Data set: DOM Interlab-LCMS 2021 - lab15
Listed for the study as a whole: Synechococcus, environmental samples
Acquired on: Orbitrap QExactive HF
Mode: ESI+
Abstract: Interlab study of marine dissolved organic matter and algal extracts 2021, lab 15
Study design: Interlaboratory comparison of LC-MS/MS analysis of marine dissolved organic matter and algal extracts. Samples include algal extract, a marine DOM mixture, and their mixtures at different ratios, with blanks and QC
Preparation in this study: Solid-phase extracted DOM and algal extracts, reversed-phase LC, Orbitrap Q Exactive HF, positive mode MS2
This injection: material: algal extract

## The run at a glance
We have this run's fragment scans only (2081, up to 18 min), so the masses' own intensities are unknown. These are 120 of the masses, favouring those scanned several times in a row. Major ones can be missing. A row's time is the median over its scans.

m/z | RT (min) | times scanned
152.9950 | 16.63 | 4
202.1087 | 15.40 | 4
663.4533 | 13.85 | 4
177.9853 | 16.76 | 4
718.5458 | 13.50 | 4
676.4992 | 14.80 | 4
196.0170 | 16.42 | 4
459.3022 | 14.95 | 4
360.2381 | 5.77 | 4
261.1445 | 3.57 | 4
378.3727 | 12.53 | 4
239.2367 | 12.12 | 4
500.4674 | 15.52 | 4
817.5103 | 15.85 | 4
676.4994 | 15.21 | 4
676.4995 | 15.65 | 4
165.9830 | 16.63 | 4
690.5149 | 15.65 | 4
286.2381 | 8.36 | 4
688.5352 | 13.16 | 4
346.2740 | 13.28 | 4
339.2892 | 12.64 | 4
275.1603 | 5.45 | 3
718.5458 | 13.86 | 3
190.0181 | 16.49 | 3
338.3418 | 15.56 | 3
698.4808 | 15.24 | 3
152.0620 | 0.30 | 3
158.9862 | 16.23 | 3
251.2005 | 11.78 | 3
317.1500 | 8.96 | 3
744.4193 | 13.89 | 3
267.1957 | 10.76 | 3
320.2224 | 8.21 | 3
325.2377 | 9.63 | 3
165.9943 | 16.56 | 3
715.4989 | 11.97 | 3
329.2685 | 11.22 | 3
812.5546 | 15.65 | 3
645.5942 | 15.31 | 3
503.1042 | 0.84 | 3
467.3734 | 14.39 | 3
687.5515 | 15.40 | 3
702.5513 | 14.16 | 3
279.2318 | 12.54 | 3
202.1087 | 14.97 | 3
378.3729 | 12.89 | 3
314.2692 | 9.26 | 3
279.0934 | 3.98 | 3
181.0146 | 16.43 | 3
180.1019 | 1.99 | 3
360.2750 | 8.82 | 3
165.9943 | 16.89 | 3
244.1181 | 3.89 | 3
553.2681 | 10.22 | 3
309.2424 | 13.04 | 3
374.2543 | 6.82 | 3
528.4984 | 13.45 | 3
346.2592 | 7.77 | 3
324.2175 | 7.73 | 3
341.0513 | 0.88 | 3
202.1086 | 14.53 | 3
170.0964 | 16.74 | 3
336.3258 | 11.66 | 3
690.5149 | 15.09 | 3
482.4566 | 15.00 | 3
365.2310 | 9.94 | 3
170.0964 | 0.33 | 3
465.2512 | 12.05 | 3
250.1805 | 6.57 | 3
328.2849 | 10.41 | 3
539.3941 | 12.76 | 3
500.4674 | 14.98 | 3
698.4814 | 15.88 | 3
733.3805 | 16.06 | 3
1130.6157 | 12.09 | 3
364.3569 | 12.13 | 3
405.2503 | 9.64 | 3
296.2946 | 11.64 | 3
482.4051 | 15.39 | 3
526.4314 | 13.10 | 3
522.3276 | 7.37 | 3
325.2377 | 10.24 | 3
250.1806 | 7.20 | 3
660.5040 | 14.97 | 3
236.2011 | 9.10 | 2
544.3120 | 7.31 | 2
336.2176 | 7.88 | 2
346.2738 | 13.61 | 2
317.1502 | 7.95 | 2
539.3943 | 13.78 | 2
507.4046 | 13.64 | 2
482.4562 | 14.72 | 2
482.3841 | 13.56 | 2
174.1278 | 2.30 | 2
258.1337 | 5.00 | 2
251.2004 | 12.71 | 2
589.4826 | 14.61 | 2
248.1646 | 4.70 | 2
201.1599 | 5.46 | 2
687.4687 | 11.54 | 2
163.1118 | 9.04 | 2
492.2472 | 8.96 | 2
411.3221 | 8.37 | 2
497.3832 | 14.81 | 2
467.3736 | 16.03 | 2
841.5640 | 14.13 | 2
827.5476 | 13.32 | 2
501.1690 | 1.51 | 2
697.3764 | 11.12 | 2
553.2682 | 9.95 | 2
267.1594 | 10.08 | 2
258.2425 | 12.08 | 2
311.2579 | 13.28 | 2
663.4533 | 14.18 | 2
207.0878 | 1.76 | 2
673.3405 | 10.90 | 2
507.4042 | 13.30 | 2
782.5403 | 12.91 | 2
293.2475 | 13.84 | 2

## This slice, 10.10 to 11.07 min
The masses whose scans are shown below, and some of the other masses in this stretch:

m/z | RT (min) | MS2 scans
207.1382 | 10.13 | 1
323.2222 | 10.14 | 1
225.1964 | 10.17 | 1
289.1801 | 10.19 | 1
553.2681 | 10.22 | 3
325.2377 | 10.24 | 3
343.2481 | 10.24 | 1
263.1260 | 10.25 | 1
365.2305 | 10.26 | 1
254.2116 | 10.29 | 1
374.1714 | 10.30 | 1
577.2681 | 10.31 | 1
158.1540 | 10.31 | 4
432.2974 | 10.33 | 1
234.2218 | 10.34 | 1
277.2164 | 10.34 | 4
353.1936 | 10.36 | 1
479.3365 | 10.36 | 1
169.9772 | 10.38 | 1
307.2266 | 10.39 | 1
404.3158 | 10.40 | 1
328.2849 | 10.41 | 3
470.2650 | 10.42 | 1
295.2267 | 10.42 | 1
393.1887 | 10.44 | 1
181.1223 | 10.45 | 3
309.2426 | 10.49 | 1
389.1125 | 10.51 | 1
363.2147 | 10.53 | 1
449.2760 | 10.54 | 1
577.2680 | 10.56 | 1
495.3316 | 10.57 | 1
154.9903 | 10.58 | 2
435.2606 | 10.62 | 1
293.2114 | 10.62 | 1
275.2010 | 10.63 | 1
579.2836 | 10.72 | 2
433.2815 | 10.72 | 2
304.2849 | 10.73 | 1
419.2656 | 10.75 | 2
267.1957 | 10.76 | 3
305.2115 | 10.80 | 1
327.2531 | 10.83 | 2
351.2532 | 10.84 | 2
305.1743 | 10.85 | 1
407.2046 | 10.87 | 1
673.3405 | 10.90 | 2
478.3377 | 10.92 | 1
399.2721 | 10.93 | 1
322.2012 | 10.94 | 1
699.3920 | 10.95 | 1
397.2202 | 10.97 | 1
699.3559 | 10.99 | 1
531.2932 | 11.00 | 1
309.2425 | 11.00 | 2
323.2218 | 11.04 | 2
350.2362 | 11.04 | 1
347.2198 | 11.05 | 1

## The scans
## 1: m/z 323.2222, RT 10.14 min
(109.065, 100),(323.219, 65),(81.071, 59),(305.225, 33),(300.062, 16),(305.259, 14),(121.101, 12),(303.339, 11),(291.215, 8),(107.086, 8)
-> By mass alone: 121.101 C9H13+, 109.065 C7H9O+, 107.086 C8H11+, 81.071 C6H9+. No confident formula. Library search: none.

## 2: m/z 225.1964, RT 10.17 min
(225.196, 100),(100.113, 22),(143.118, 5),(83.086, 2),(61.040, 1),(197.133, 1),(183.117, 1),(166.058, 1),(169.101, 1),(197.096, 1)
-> Likely Dicyclohexylurea, O=C(NC1CCCCC1)NC1CCCCC1 (C13H24N2O, [M+H]+). Estimated probability 0.85. Likely class: Organic carbonic acids and derivatives.
Fragment ions:
  225.196 precursor
  143.118 C7H15N2O+ (*NC(=O)NC1CCCCC1)
  100.113 C6H14N+ (*NC1CCCCC1)
  83.086 C6H11+ (*C1CCCCC1)
Chance of each structure for C13H24N2O [M+H]+:
  Dicyclohexylurea, O=C(NC1CCCCC1)NC1CCCCC1 (85%)
  other (15%)

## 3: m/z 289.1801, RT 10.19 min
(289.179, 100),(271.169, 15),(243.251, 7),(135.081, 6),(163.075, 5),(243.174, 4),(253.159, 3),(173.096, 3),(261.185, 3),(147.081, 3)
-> Ion formula C18H25O3+; adduct and structure open. Estimated probability 1.00.
Fragment ions:
  289.179 precursor
  271.169 C18H23O2+ (loss of H2O)
  261.185 C17H25O2+ (loss of CO)
  253.159 C18H21O+ (loss of 2 H2O)
  243.174 C17H23O+ (loss of CH2O2)
  173.096 C12H13O+ (loss of C6H12O2)
  163.075 C10H11O2+ (loss of C8H14O)
  147.081 C10H11O+ (loss of C8H14O2)
  135.081 C9H11O+ (loss of C9H14O2)

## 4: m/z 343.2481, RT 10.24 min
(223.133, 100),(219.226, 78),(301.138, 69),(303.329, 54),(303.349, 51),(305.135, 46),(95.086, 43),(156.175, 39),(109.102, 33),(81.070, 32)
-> By mass alone: 156.175 C10H22N+, 109.102 C8H13+, 95.086 C7H11+, 81.070 C6H9+. No confident formula. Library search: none.

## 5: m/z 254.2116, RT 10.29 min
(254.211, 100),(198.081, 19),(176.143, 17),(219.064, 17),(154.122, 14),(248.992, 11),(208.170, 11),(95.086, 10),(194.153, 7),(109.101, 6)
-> Tentative composition C15H28NO2+. Estimated probability 0.51.
Fragment ions:
  254.211 precursor
  208.170 C13H22NO+ (loss of C2H6O)
  194.153 C12H20NO+ (loss of C3H8O)
  176.143 C12H18N+
  154.122 C9H16NO+ (loss of C6H12O)
  109.101 C8H13+ (loss of C7H15NO2)
  95.086 C7H11+ (loss of C8H17NO2)

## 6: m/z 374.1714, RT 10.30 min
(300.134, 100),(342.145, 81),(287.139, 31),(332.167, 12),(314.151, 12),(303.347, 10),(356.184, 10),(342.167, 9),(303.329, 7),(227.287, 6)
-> Tentative composition C19H24N3O5+. Estimated probability 0.73.
Fragment ions:
  342.145 C18H20N3O4+ (loss of CH4O)
  314.151 C17H20N3O3+ (loss of C2H4O2)
  300.134 C16H18N3O3+ (loss of C3H6O2)
  287.139 C16H19N2O3+ (loss of C3H5NO2)

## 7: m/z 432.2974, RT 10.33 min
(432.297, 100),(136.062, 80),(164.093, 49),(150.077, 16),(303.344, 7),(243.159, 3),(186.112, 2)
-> C23H38N5O3+; most likely C23H37N5O3 as [M+H]+. No structure assigned. Estimated probability 0.85.
Fragment ions:
  432.297 precursor
  164.093 C7H10N5+
  150.077 C6H8N5+
  136.062 C5H6N5+
Chance of each structure for C23H37N5O3 [M+H]+:
  O=C(O)CCCCCCCCCCCCCCCCC(=O)Nc1ncnc2nc[nH]c12 (in silico) (14%)
  10-(6-aminopurin-9-yl)-8-oxooctadecanoic acid, CCCCCCCCC(CC(=O)CCCCCCC(=O)O)n1cnc2c(N)ncnc21 (11%)
  9-(6-aminopurin-9-yl)-8-oxooctadecanoic acid, CCCCCCCCCC(C(=O)CCCCCCC(=O)O)n1cnc2c(N)ncnc21 (7%)
  other (68%)

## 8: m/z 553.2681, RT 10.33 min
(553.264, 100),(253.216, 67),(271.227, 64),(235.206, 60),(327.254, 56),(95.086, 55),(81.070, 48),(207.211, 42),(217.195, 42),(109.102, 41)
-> By mass alone: 109.102 C8H13+, 95.086 C7H11+, 81.070 C6H9+. No confident formula. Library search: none.

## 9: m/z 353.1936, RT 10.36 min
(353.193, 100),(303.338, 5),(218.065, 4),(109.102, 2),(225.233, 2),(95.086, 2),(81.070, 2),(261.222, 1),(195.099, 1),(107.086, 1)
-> By mass alone: 109.102 C8H13+, 107.086 C8H11+, 95.086 C7H11+, 81.070 C6H9+. No confident formula. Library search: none.

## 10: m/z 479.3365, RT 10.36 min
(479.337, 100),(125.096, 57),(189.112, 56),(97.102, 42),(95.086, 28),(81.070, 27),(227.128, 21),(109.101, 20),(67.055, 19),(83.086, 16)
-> Ion formula C28H47O6+; adduct and structure open. Estimated probability 0.96.
Fragment ions:
  479.337 precursor
  227.128 C12H19O4+
  189.112 C9H17O4+
  125.096 C8H13O+
  109.101 C8H13+
  97.102 C7H13+
  95.086 C7H11+
  83.086 C6H11+
  81.070 C6H9+
  67.055 C5H7+

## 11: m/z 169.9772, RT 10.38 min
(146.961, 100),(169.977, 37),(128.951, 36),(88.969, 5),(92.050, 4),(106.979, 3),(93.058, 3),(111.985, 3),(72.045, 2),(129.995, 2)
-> Likely inorganic or metal-containing ion. Estimated probability 0.80.

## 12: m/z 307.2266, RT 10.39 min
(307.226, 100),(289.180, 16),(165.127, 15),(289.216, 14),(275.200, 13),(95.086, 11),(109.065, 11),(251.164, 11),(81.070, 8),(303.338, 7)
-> Ion formula C19H31O3+; adduct and structure open. Estimated probability 1.00.
Fragment ions:
  307.226 precursor
  275.200 C18H27O2+ (loss of CH4O)
  251.164 C15H23O3+ (loss of C4H8)
  165.127 C11H17O+ (loss of C8H14O2)
  109.065 C7H9O+ (loss of C12H22O2)
  95.086 C7H11+
  81.070 C6H9+

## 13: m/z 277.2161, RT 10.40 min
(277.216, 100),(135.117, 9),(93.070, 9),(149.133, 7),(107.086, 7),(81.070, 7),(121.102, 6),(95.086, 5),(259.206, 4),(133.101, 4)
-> Ion formula C18H29O2+; adduct and structure open. Estimated probability 1.00.
Fragment ions:
  277.216 precursor
  259.206 C18H27O+ (loss of H2O)
  149.133 C11H17+ (loss of C7H12O2)
  135.117 C10H15+ (loss of C8H14O2)
  133.101 C10H13+ (loss of C8H16O2)
  121.102 C9H13+ (loss of C9H16O2)
  107.086 C8H11+ (loss of C10H18O2)
  95.086 C7H11+ (loss of C11H18O2)
  93.070 C7H9+ (loss of C11H20O2)
  81.070 C6H9+ (loss of C12H20O2)

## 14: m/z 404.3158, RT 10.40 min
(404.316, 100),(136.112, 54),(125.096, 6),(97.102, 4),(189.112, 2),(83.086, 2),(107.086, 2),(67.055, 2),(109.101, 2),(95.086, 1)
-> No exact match. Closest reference: FA 15:1 amide of phenylalanine ([M+H]+ 388.2846), shifted by +16.0313 (+CH4). Likely C25H41NO3, observed as [M+H]+. The formula is firmer than the structure.
Fragment ions:
  404.316 precursor
  136.112 C9H14N+
  109.101 C8H13+
  107.086 C8H11+
  97.102 C7H13+
  95.086 C7H11+
  83.086 C6H11+
  67.055 C5H7+

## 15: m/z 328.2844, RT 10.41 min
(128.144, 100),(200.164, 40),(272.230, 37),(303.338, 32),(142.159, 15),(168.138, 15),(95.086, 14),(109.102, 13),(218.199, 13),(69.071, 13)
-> Ion formula C19H38NO3+; adduct and structure open. Estimated probability 0.99.
Fragment ions:
  200.164 C11H22NO2+ (loss of C8H16O)
  168.138 C10H18NO+ (loss of C9H20O2)
  142.159 C9H20N+ (loss of C10H18O3)
  128.144 C8H18N+
  109.102 C8H13+
  95.086 C7H11+
  69.071 C5H9+

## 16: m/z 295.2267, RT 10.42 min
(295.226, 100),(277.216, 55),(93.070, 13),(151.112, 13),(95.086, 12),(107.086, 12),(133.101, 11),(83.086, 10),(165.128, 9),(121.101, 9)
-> Ion formula C18H31O3+; adduct and structure open. Estimated probability 1.00.
Fragment ions:
  295.226 precursor
  165.128 C11H17O+ (loss of C7H14O2)
  151.112 C10H15O+ (loss of C8H16O2)
  133.101 C10H13+ (loss of C8H18O3)
  121.101 C9H13+ (loss of C9H18O3)
  107.086 C8H11+ (loss of C10H20O3)
  95.086 C7H11+
  93.070 C7H9+
  83.086 C6H11+

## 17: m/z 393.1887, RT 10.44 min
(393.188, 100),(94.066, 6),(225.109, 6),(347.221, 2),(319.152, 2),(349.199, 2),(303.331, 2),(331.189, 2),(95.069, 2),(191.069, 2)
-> Precursor loses CO2 to 349.199. By mass alone: 94.066 C6H8N+. No confident formula. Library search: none.

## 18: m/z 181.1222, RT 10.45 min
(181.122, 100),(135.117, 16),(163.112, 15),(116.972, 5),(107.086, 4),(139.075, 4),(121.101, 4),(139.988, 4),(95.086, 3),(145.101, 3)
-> Likely Dihydroactinidiolide, CC1(C)CCCC2(C)OC(=O)C=C12 (C11H16O2, [M+H]+). Estimated probability 0.83. Likely class: Benzofurans.
Fragment ions:
  181.122 precursor
  163.112 C11H15O+ (loss of H2O)
  145.101 C11H13+ (loss of 2 H2O)
  139.075 C8H11O2+ (loss of C3H6)
  135.117 C10H15+ (loss of CH2O2)
  121.101 C9H13+ (loss of C2H4O2)
  107.086 C8H11+ (loss of C3H6O2)
  95.086 C7H11+ (loss of C4H6O2)
Chance of each structure for C11H16O2 [M+H]+:
  Dihydroactinidiolide, CC1(C)CCCC2(C)OC(=O)C=C12 (83%)
  other (17%)

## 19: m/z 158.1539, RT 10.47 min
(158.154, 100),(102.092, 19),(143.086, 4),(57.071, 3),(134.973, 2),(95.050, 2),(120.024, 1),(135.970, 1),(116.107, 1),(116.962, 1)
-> C9H20NO+; most likely C9H19NO as [M+H]+. No structure assigned. Estimated probability 0.90.
Fragment ions:
  158.154 precursor
  102.092 C5H12NO+ (loss of C4H8)
  57.071 C4H9+ (loss of C5H11NO)
Chance of each structure for C9H19NO [M+H]+:
  N,N-dibutylformamide, CCCCN(C=O)CCCC (10%)
  N-(2-methylpropyl)pentanamide, CCCCC(=O)NCC(C)C (5%)
  other (85%)

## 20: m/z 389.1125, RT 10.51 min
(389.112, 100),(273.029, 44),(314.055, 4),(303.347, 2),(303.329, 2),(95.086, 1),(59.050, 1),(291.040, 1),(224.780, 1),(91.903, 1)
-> Candidate ion formulas, none certain: C13H27O9P2+ 0.53; C14H21N4O7S+ 0.09. The first would be C13H26O9P2 as [M+H]+. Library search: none.

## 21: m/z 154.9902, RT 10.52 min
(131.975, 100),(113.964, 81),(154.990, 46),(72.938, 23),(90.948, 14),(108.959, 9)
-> Likely inorganic or metal-containing ion. Estimated probability 0.80.

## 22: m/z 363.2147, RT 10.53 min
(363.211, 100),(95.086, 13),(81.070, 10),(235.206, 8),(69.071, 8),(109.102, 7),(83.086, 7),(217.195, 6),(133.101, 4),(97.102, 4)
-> By mass alone: 133.101 C10H13+, 109.102 C8H13+, 97.102 C7H13+, 95.086 C7H11+, 83.086 C6H11+, 81.070 C6H9+, 69.071 C5H9+. No confident formula. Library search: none.

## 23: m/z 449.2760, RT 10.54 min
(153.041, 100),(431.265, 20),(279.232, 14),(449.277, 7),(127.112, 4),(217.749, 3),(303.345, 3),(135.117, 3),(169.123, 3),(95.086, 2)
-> Precursor loses H2O to 431.265. Candidate ion formulas, none certain: C23H37N4O5+ 0.71. The first would be C23H36N4O5 as [M+H]+. Under C23H37N4O5+: peaks explained: 431.265 C23H35N4O4+, 279.232 C18H31O2+, 153.041 C5H5N4O2+, 127.112 C8H15O+. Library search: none.

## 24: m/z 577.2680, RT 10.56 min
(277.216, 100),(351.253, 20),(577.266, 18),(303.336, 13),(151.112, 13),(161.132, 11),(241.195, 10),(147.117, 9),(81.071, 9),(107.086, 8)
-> Candidate ion formulas, none certain: C27H45O11S+ 0.59; C27H47O9P2+ 0.18. Under C27H45O11S+: assigned ions: 351.253 C21H35O4+, 277.216 C18H29O2+, 241.195 C18H25+, 161.132 C12H17+, 151.112 C10H15O+, 147.117 C11H15+, 107.086 C8H11+, 81.071 C6H9+. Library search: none.

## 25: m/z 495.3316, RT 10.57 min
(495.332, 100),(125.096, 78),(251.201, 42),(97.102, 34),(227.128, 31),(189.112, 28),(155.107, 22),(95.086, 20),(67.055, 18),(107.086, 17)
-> Tentative composition C28H47O7+. Estimated probability 0.84.
Fragment ions:
  495.332 precursor
  251.201 C16H27O2+
  227.128 C12H19O4+
  189.112 C9H17O4+
  155.107 C9H15O2+
  125.096 C8H13O+
  107.086 C8H11+
  97.102 C7H13+
  95.086 C7H11+
  67.055 C5H7+

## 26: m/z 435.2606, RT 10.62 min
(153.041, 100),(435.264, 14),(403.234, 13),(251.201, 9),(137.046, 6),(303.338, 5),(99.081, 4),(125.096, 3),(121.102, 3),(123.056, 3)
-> Tentative composition C22H35N4O5+. Estimated probability 0.53.
Fragment ions:
  435.264 precursor
  403.234 C21H31N4O4+ (loss of CH4O)
  251.201 C16H27O2+ (loss of C6H8N4O3)
  153.041 C5H5N4O2+
  137.046 C5H5N4O+

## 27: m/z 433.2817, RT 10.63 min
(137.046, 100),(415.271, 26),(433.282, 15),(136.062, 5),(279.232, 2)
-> Tentative composition C23H37N4O4+. Estimated probability 0.61.
Fragment ions:
  433.282 precursor
  415.271 C23H35N4O3+ (loss of H2O)
  137.046 C5H5N4O+

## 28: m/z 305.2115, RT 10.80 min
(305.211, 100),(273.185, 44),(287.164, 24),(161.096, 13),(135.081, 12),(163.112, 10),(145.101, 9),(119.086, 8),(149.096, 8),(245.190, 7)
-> Ion formula C19H29O3+; adduct and structure open. Estimated probability 1.00.
Fragment ions:
  305.211 precursor
  273.185 C18H25O2+ (loss of CH4O)
  245.190 C17H25O+ (loss of C2H4O2)
  163.112 C11H15O+ (loss of C8H14O2)
  161.096 C11H13O+ (loss of C8H16O2)
  149.096 C10H13O+ (loss of C9H16O2)
  145.101 C11H13+ (loss of C8H16O3)
  135.081 C9H11O+ (loss of C10H18O2)
  119.086 C9H11+ (loss of C10H18O3)

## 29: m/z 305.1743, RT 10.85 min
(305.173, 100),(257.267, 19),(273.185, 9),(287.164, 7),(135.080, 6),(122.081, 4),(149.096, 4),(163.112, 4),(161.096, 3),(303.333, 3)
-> Precursor loses H2O to 287.164. By mass alone: 163.112 C11H15O+, 149.096 C10H13O+, 135.080 C9H11O+. No confident formula. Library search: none.

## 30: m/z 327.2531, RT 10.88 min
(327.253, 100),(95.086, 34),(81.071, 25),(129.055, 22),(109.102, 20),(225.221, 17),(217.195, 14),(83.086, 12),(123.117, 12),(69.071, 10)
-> Ion formula C19H35O4+; adduct and structure open. Estimated probability 1.00.
Fragment ions:
  327.253 precursor
  225.221 C15H29O+ (loss of C4H6O3)
  217.195 C16H25+
  129.055 C6H9O3+ (loss of C13H26O)
  123.117 C9H15+
  109.102 C8H13+
  95.086 C7H11+
  83.086 C6H11+
  81.071 C6H9+
  69.071 C5H9+

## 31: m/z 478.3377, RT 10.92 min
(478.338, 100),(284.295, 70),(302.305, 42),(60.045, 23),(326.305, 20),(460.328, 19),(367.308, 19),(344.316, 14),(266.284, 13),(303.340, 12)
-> C24H48NO8+; most likely C24H47NO8 as [M+H]+. No structure assigned. Estimated probability 0.95.
Fragment ions:
  478.338 precursor
  460.328 C24H46NO7+ (loss of H2O)
  344.316 C20H42NO3+ (loss of C4H6O5)
  302.305 C18H40NO2+ (loss of C6H8O6)
  284.295 C18H38NO+ (loss of C6H10O7)
  266.284 C18H36N+
  60.045 C2H6NO+

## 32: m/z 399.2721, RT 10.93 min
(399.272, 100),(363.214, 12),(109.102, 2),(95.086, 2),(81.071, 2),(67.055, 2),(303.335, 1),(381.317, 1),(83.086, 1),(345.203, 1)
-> By mass alone: 109.102 C8H13+, 95.086 C7H11+, 83.086 C6H11+, 81.071 C6H9+, 67.055 C5H7+. No confident formula. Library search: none.

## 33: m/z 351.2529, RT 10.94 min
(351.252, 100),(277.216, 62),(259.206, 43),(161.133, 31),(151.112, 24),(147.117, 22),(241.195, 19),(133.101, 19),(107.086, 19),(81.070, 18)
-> Ion formula C21H35O4+; adduct and structure open. Estimated probability 0.99.
Fragment ions:
  351.252 precursor
  277.216 C18H29O2+ (loss of C3H6O2)
  259.206 C18H27O+ (loss of C3H8O3)
  241.195 C18H25+
  161.133 C12H17+ (loss of C9H18O4)
  151.112 C10H15O+
  147.117 C11H15+
  133.101 C10H13+
  107.086 C8H11+
  81.070 C6H9+

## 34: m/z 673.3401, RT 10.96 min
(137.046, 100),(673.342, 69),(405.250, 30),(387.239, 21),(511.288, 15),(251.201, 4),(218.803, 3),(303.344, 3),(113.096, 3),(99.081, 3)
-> Precursor loses C6H10O5 to 511.288. By mass alone: 137.046 C5H5N4O+. No confident formula. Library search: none.

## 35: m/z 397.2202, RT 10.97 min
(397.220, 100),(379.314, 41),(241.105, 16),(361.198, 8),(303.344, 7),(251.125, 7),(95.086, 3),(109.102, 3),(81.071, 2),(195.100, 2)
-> By mass alone: 109.102 C8H13+, 95.086 C7H11+, 81.071 C6H9+. No confident formula. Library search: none.

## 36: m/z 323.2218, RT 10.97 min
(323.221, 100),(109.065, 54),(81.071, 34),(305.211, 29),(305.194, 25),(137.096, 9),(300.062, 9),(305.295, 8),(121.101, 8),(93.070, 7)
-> Ion formula C19H31O4+; adduct and structure open. Estimated probability 0.99.
Fragment ions:
  323.221 precursor
  305.211 C19H29O3+ (loss of H2O)
  137.096 C9H13O+ (loss of C10H18O3)
  121.101 C9H13+
  109.065 C7H9O+
  93.070 C7H9+
  81.071 C6H9+

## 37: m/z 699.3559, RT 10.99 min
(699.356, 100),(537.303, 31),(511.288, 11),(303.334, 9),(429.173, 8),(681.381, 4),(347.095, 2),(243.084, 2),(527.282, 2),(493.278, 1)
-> Tentative composition C33H56NaO14+. Estimated probability 0.79.
Fragment ions:
  699.356 precursor
  537.303 C27H46NaO9+ (loss of C6H10O5)
  511.288 C25H44NaO9+ (loss of C8H12O5)
  493.278 C25H42NaO8+
  429.173 C18H30NaO10+
  347.095 C12H20NaO10+
  243.084 C9H16NaO6+

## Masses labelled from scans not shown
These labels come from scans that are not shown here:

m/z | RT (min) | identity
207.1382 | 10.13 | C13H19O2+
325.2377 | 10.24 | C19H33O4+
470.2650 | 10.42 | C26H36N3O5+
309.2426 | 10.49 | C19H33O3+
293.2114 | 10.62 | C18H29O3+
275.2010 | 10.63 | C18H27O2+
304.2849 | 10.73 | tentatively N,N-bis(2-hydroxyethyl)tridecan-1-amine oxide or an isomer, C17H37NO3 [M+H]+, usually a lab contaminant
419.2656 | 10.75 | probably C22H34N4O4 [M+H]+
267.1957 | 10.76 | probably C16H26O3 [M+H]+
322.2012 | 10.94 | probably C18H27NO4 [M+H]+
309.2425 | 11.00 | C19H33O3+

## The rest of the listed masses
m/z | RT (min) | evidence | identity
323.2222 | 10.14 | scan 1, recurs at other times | unassigned (perhaps background, or a peak's tail)
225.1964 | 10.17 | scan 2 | likely Dicyclohexylurea, C13H24N2O [M+H]+, usually a lab contaminant
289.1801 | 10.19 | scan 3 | C18H25O3+
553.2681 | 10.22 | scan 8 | unassigned
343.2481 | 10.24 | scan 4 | unassigned
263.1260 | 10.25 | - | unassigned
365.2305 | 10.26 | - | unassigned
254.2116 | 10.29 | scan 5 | tentatively C15H28NO2+
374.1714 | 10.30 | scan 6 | tentatively C19H24N3O5+
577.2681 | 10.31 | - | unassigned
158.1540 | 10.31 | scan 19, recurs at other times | probably C9H19NO [M+H]+ (perhaps background, or a peak's tail)
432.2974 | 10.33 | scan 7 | probably C23H37N5O3 [M+H]+
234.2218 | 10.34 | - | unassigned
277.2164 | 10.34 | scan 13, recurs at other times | C18H29O2+ (perhaps background, or a peak's tail)
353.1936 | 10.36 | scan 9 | unassigned
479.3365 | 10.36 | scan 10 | C28H47O6+
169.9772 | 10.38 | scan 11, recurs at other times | probably an inorganic or metal-containing ion (perhaps background, or a peak's tail)
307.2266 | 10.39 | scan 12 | C19H31O3+
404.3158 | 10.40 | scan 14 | probably C25H41NO3 [M+H]+
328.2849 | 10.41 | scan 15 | C19H38NO3+
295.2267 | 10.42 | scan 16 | C18H31O3+
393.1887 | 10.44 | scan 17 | unassigned
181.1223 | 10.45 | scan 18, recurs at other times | likely Dihydroactinidiolide, C11H16O2 [M+H]+ (perhaps background, or a peak's tail)
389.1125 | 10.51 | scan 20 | unassigned
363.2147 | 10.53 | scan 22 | unassigned
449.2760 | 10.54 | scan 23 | unassigned
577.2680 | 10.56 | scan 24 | unassigned
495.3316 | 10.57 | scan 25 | tentatively C28H47O7+
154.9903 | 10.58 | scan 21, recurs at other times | probably an inorganic or metal-containing ion (perhaps background, or a peak's tail)
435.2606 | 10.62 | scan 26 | tentatively C22H35N4O5+
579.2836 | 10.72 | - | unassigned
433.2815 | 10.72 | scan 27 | tentatively C23H37N4O4+
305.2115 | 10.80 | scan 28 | C19H29O3+
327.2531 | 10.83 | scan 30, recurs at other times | C19H35O4+ (perhaps background, or a peak's tail)
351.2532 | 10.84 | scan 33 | C21H35O4+
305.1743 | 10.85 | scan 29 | unassigned
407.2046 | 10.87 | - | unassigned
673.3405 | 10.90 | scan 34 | unassigned
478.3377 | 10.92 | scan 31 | probably C24H47NO8 [M+H]+
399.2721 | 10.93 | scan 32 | unassigned
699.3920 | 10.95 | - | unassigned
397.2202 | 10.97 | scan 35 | unassigned
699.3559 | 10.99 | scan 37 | tentatively C33H56NaO14+
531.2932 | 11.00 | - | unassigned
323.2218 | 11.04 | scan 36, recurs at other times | C19H31O4+ (perhaps background, or a peak's tail)
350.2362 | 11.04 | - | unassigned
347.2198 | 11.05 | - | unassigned